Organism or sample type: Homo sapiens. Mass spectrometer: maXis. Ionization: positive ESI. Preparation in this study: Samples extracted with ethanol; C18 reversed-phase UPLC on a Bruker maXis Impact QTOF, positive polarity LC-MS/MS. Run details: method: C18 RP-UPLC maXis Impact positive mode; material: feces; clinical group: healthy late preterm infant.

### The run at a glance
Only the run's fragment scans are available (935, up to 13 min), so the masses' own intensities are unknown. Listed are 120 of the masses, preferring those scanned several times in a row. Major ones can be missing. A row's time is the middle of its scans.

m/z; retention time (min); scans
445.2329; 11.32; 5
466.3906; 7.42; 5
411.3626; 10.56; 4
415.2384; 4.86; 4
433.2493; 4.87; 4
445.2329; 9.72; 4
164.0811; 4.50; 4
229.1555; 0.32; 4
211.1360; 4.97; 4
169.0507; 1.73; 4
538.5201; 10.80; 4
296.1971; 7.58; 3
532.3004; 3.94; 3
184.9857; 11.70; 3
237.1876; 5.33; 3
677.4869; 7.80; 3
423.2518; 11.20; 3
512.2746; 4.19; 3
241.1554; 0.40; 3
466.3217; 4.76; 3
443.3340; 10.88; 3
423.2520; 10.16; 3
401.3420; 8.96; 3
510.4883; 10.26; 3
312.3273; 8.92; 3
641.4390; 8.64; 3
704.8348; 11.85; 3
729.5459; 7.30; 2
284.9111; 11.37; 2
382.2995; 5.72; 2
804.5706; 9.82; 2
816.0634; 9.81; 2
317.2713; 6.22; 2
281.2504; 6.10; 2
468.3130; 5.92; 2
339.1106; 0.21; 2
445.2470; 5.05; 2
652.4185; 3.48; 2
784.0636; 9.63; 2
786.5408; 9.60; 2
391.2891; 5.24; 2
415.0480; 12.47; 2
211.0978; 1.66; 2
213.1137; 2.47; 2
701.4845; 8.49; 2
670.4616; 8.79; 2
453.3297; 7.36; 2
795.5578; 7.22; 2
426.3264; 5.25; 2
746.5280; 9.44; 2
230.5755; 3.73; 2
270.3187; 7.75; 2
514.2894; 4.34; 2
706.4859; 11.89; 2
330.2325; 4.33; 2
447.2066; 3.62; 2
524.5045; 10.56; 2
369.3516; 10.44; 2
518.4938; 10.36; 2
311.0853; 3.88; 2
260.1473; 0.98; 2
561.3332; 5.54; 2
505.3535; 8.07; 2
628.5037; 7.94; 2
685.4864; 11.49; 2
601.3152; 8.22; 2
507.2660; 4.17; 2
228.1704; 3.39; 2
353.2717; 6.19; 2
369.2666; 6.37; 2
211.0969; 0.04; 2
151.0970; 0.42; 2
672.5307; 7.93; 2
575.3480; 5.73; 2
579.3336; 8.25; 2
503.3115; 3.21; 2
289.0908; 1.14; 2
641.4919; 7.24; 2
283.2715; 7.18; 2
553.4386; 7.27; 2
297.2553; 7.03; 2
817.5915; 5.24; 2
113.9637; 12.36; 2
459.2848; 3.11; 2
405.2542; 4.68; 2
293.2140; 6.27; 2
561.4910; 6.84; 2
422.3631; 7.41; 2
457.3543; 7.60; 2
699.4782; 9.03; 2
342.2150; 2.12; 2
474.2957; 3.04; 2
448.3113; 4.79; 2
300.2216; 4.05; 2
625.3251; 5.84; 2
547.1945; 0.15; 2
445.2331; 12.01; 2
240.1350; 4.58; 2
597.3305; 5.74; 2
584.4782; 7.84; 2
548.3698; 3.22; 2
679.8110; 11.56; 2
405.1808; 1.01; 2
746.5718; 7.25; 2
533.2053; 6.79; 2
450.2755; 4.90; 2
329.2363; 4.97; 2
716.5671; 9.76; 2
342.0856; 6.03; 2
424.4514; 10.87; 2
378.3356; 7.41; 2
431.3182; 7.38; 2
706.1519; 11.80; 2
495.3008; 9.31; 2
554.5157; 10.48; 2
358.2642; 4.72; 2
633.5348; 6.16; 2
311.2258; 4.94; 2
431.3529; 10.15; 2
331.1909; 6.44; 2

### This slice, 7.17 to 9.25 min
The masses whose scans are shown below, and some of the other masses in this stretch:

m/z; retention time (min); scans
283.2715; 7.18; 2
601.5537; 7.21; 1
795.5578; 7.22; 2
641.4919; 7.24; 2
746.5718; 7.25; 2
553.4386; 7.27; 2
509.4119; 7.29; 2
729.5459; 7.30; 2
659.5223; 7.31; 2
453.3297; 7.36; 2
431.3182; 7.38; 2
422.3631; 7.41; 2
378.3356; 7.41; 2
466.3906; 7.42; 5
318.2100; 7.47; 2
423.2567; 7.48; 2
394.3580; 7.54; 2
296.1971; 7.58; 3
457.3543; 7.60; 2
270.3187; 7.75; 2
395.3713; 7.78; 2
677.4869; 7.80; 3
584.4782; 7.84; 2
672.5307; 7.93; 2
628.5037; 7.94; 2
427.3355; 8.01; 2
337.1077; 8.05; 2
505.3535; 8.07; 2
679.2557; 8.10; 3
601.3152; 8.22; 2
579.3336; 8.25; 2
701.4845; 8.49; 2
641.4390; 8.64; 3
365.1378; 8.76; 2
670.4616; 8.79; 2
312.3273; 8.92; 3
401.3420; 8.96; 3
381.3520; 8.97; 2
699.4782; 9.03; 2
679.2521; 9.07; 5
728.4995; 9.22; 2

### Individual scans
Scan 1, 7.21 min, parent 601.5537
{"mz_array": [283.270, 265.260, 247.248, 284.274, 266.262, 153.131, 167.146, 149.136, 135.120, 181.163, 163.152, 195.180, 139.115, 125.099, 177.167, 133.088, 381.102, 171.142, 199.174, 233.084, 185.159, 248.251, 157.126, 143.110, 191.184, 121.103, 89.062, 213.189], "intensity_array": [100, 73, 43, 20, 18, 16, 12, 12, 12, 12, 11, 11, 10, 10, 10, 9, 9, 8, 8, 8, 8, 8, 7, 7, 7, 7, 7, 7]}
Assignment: Small ions: 121.103 C9H13+, 89.062 C4H9O2+.

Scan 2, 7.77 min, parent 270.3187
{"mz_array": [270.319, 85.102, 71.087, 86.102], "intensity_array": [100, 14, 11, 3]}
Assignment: Composition C18H40N+; not identified further. Class: Organonitrogen compounds. A better scan would help confirm this.
Peak formulas, by exact mass:
270.319 precursor
85.102 C6H13+
71.087 C5H11+

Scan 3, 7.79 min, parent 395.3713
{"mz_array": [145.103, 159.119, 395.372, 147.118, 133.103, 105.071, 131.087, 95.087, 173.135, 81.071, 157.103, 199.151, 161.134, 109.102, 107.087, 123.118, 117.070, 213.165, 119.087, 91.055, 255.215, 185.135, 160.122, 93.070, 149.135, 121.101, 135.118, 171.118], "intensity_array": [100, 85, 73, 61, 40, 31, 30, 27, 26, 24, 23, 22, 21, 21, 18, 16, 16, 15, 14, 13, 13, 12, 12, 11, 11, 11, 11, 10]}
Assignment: Best ion formula, uncertain: C29H47+. Class: Steroids and steroid derivatives.
Peak formulas, by exact mass:
395.372 precursor
255.215 C19H27+
213.165 C16H21+
199.151 C15H19+
185.135 C14H17+
173.135 C13H17+
171.118 C13H15+
161.134 C12H17+
159.119 C12H15+
157.103 C12H13+
149.135 C11H17+
147.118 C11H15+
145.103 C11H13+
135.118 C10H15+
133.103 C10H13+
131.087 C10H11+
123.118 C9H15+
121.101 C9H13+
119.087 C9H11+
117.070 C9H9+
109.102 C8H13+
107.087 C8H11+
105.071 C8H9+
95.087 C7H11+
93.070 C7H9+
91.055 C7H7+
81.071 C6H9+
Possible structures (probability):
0.19 Ikshusterol, CCC(CCC(C)C1CCC2C3C(O)C=C4CC(O)CCC4(C)C3CCC12C)C(C)C as [M+H-2H2O]+
0.04 Stigmast-4-ene-3,6-diol, CCC(CCC(C)C1CCC2C3CC(O)C4=CC(O)CCC4(C)C3CCC12C)C(C)C as [M+H-2H2O]+
0.04 CCC(CCC(C)C1CCC2C3C=CC4=CC=CCC4(C)C3CCC12C)C(C)C as [M+H]+
0.73 other

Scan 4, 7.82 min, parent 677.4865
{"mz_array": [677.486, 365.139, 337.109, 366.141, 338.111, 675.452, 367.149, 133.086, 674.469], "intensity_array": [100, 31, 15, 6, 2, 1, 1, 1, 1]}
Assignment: Best ion formula, uncertain: C34H70NaO11+. This ion alone may not settle the call.

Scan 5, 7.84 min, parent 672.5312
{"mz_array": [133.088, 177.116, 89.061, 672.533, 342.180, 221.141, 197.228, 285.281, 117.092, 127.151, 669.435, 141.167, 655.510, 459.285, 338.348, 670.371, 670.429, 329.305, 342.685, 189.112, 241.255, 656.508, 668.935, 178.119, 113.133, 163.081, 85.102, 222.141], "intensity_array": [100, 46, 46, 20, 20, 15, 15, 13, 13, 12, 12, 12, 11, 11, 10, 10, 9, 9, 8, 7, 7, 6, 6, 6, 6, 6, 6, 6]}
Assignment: Best ion formula, uncertain: C34H74NO11+.
Peak formulas, by exact mass:
672.533 precursor
459.285 C20H43O11+
342.180 C13H28NO9+
329.305 C20H41O3+
285.281 C18H37O2+
241.255 C16H33O+
221.141 C10H21O5+
197.228 C14H29+
189.112 C9H17O4+
133.088 C6H13O3+
117.092 C6H13O2+
113.133 C8H17+
89.061 C4H9O2+
85.102 C6H13+

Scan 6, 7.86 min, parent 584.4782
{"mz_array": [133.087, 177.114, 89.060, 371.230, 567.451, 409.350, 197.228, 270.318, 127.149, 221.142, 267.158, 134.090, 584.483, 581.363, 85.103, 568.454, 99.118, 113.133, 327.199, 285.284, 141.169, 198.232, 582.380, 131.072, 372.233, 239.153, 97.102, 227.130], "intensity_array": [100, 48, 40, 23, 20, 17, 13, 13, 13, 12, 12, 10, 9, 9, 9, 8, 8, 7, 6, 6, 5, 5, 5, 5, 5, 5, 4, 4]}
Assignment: Tentatively CCCCCCCCCCCCCCOCCOCCOCCOCCOCCOCCOCCOCCO or a related isomer (C30H62O9, [M+NH4]+). A better scan would help confirm this.
Peak formulas, by exact mass:
584.483 precursor
567.451 C30H63O9+ (loss of NH3)
371.230 C16H35O9+
327.199 C14H31O8+
270.318 C18H40N+
267.158 C15H23O4+
197.228 C14H29+
177.114 C8H17O4+
133.087 C6H13O3+
131.072 C6H11O3+
127.149 C9H19+
113.133 C8H17+
99.118 C7H15+
97.102 C7H13+
89.060 C4H9O2+
85.103 C6H13+

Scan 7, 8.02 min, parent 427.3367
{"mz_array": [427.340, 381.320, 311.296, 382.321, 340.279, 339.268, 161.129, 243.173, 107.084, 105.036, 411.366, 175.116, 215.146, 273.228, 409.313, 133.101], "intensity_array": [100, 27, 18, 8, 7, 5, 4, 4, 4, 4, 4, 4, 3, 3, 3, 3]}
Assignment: Tentative formulas, best first: C27H43N2O2+, score 0.11.

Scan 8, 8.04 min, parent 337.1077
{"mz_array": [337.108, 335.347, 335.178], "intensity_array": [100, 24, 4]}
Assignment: Best ion formula, uncertain: C18H18NaO5+. A better scan would help confirm this.

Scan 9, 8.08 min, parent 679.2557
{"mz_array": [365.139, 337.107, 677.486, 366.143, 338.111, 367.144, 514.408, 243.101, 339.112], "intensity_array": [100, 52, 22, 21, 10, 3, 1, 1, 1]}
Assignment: Tentative formulas, best first: C40H39O10+, score 0.13.

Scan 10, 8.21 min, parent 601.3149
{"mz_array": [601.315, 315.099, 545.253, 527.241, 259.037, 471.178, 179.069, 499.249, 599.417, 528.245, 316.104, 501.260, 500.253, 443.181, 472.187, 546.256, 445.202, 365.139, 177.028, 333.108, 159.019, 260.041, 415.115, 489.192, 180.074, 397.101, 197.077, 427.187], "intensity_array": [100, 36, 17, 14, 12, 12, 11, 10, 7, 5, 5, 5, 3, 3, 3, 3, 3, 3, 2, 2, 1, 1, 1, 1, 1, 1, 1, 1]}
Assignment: C28H51NaO10P+; most likely C28H51O10P as [M+Na]+. No structure assigned. A better scan would help confirm this.
Peak formulas, by exact mass:
601.315 precursor
545.253 C24H43NaO10P+ (loss of C4H8)
527.241 C24H41NaO9P+ (loss of C4H10O)
471.178 C20H33NaO9P+
443.181 C19H33NaO8P+
177.028 C4H11NaO4P+

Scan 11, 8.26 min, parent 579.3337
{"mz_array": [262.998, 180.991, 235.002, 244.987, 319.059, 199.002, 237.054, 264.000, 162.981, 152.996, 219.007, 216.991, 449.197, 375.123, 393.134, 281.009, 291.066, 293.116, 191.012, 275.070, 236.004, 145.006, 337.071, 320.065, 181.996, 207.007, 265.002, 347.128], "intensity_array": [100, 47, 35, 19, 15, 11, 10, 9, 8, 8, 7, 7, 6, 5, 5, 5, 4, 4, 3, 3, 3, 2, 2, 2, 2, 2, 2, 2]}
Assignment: Appears at about the same time as scan 10, and together they fit one molecule, C28H51O10P, as [M+Na]+ there and [M+H]+ here. The ion is then C28H52O10P+.
Peak formulas, by exact mass:
449.197 C20H34O9P+
393.134 C16H26O9P+
244.987 C8H6O7P+
216.991 C7H6O6P+
180.991 C4H6O6P+
162.981 C4H4O5P+
152.996 C3H6O5P+
Possible structures for C28H51O10P [M+H]+ (probability):
0.13 CCCCOC(=O)CC(C(=O)OCCCC)P(=O)(OCCCC)C(CC(=O)OCCCC)C(=O)OCCCC (in silico)
0.87 other

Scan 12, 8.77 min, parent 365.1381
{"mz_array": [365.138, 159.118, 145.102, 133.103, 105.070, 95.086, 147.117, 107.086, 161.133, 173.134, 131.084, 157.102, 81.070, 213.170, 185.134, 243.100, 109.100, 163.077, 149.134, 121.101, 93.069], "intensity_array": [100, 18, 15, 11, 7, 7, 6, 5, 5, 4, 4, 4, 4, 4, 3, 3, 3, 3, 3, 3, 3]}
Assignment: Best ion formula, uncertain: C22H21O5+.
Peak formulas, by exact mass:
365.138 precursor
243.100 C15H15O3+
185.134 C14H17+
163.077 C10H11O2+
159.118 C12H15+
157.102 C12H13+
147.117 C11H15+
145.102 C11H13+
133.103 C10H13+
131.084 C10H11+
121.101 C9H13+
107.086 C8H11+
105.070 C8H9+
95.086 C7H11+
93.069 C7H9+
81.070 C6H9+

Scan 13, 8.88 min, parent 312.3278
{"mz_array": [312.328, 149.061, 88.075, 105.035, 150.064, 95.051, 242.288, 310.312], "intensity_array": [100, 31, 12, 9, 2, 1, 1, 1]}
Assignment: Composition C20H42NO+; not identified further. A better scan would help confirm this.

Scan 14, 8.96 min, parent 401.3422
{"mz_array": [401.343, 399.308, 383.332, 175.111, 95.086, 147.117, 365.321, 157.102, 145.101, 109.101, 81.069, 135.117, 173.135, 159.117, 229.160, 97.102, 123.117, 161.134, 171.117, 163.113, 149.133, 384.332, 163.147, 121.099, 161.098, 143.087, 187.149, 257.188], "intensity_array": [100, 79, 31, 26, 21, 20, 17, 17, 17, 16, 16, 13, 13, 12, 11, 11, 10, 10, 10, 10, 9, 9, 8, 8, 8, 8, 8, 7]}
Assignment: C27H45O2+; most likely C27H44O2 as [M+H]+. No structure assigned. Class: Steroids and steroid derivatives. A better scan would help confirm this.
Peak formulas, by exact mass:
401.343 precursor
383.332 C27H43O+ (loss of H2O)
365.321 C27H41+ (loss of 2 H2O)
229.160 C16H21O+
187.149 C14H19+
175.111 C12H15O+
173.135 C13H17+
171.117 C13H15+
163.147 C12H19+
163.113 C11H15O+
161.134 C12H17+
161.098 C11H13O+
159.117 C12H15+
157.102 C12H13+
149.133 C11H17+
147.117 C11H15+
145.101 C11H13+
143.087 C11H11+
135.117 C10H15+
123.117 C9H15+
109.101 C8H13+
97.102 C7H13+
95.086 C7H11+
81.069 C6H9+
Possible structures for C27H44O2 [M+H]+ (probability):
0.37 7-Oxocholesterol, CC(C)CCCC(C)C1CCC2C3C(=O)C=C4CC(O)CCC4(C)C3CCC12C
0.07 5.alpha.Cholest-7-ene-3.beta.ol-6-one, CC(C)CCCC(C)C1CCC2C3=CC(=O)C4CC(O)CCC4(C)C3CCC21C
0.06 C=C1CCC(O)CC1=CC=C1CC(O)CC2(C)C1CCC2C(C)CCCC(C)C
0.05 CC(C)CCCC(C)C1CCC2C3=C(C(=O)CC21C)C1(C)CCC(O)CC1CC3
0.05 Colestolone, CC(C)CCCC(C)C1CC(=O)C2=C3CCC4CC(O)CCC4(C)C3CCC21C
0.40 other

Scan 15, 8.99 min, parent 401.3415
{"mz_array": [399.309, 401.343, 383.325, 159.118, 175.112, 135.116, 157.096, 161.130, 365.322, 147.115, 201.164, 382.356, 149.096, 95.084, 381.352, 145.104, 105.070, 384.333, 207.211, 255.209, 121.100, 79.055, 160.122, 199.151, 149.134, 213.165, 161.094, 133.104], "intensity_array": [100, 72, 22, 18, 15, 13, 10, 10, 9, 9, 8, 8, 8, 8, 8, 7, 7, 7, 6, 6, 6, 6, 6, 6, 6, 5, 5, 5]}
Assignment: Best ion formula, uncertain: C27H45O2+.

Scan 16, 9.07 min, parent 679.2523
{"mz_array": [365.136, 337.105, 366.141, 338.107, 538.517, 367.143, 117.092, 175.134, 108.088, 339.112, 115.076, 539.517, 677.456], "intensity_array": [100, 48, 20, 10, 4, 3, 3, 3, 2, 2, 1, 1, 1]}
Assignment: Tentative formulas, best first: C29H43O18+, score 0.11.

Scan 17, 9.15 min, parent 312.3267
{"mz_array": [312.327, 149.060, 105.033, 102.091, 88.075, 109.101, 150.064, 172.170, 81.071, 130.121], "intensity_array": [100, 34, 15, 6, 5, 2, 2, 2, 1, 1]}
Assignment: C20H42NO+; most likely C20H41NO as [M+H]+. No structure assigned.

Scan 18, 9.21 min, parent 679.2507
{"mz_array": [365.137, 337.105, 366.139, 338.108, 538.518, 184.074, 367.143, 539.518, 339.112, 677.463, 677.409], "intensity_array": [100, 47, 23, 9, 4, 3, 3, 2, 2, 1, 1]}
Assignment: Tentative formulas, best first: C29H43O18+, score 0.20.

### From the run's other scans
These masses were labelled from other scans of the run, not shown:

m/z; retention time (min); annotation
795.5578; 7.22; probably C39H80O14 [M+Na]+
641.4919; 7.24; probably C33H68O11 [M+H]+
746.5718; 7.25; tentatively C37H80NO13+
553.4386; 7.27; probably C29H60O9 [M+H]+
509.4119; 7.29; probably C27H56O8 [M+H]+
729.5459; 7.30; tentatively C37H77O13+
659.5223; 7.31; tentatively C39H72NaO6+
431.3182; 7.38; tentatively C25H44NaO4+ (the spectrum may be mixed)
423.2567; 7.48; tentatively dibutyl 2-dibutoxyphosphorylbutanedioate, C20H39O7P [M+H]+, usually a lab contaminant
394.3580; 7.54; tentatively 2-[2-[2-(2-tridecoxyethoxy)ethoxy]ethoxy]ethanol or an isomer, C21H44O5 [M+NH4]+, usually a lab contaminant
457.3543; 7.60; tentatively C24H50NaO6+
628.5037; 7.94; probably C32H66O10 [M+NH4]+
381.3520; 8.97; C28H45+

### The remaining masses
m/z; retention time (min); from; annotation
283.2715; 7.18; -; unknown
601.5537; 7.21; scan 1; unknown
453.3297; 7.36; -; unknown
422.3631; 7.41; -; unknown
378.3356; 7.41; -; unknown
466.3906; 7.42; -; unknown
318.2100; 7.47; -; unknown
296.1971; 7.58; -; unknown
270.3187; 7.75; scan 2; probably C18H40N+
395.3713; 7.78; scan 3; tentatively C29H47+
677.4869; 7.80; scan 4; tentatively C34H70NaO11+
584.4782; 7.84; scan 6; tentatively CCCCCCCCCCCCCCOCCOCCOCCOCCOCCOCCOCCOCCO or an isomer, C30H62O9 [M+NH4]+, usually a lab contaminant
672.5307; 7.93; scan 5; tentatively C34H74NO11+
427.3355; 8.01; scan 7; unknown
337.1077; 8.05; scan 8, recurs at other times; tentatively C18H18NaO5+ (perhaps background, or a peak's tail)
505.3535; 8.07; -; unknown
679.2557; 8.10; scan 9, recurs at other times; unknown (perhaps background, or a peak's tail)
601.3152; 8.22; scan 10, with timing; probably [M+Na]+ of the molecule that gives 579.3336 (C28H51O10P)
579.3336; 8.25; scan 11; probably C28H51O10P [M+H]+
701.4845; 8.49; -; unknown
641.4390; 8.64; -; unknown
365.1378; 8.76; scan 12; tentatively C22H21O5+
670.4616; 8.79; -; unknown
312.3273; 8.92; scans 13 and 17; probably C20H41NO [M+H]+
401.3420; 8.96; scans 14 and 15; probably C27H44O2 [M+H]+
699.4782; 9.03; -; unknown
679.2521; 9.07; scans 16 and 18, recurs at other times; unknown (perhaps background, or a peak's tail)
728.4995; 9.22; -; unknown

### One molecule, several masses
- At 8.25 min, 2 masses probably come from one molecule, C28H51O10P: 579.3336 [M+H]+ and 601.3152 [M+Na]+.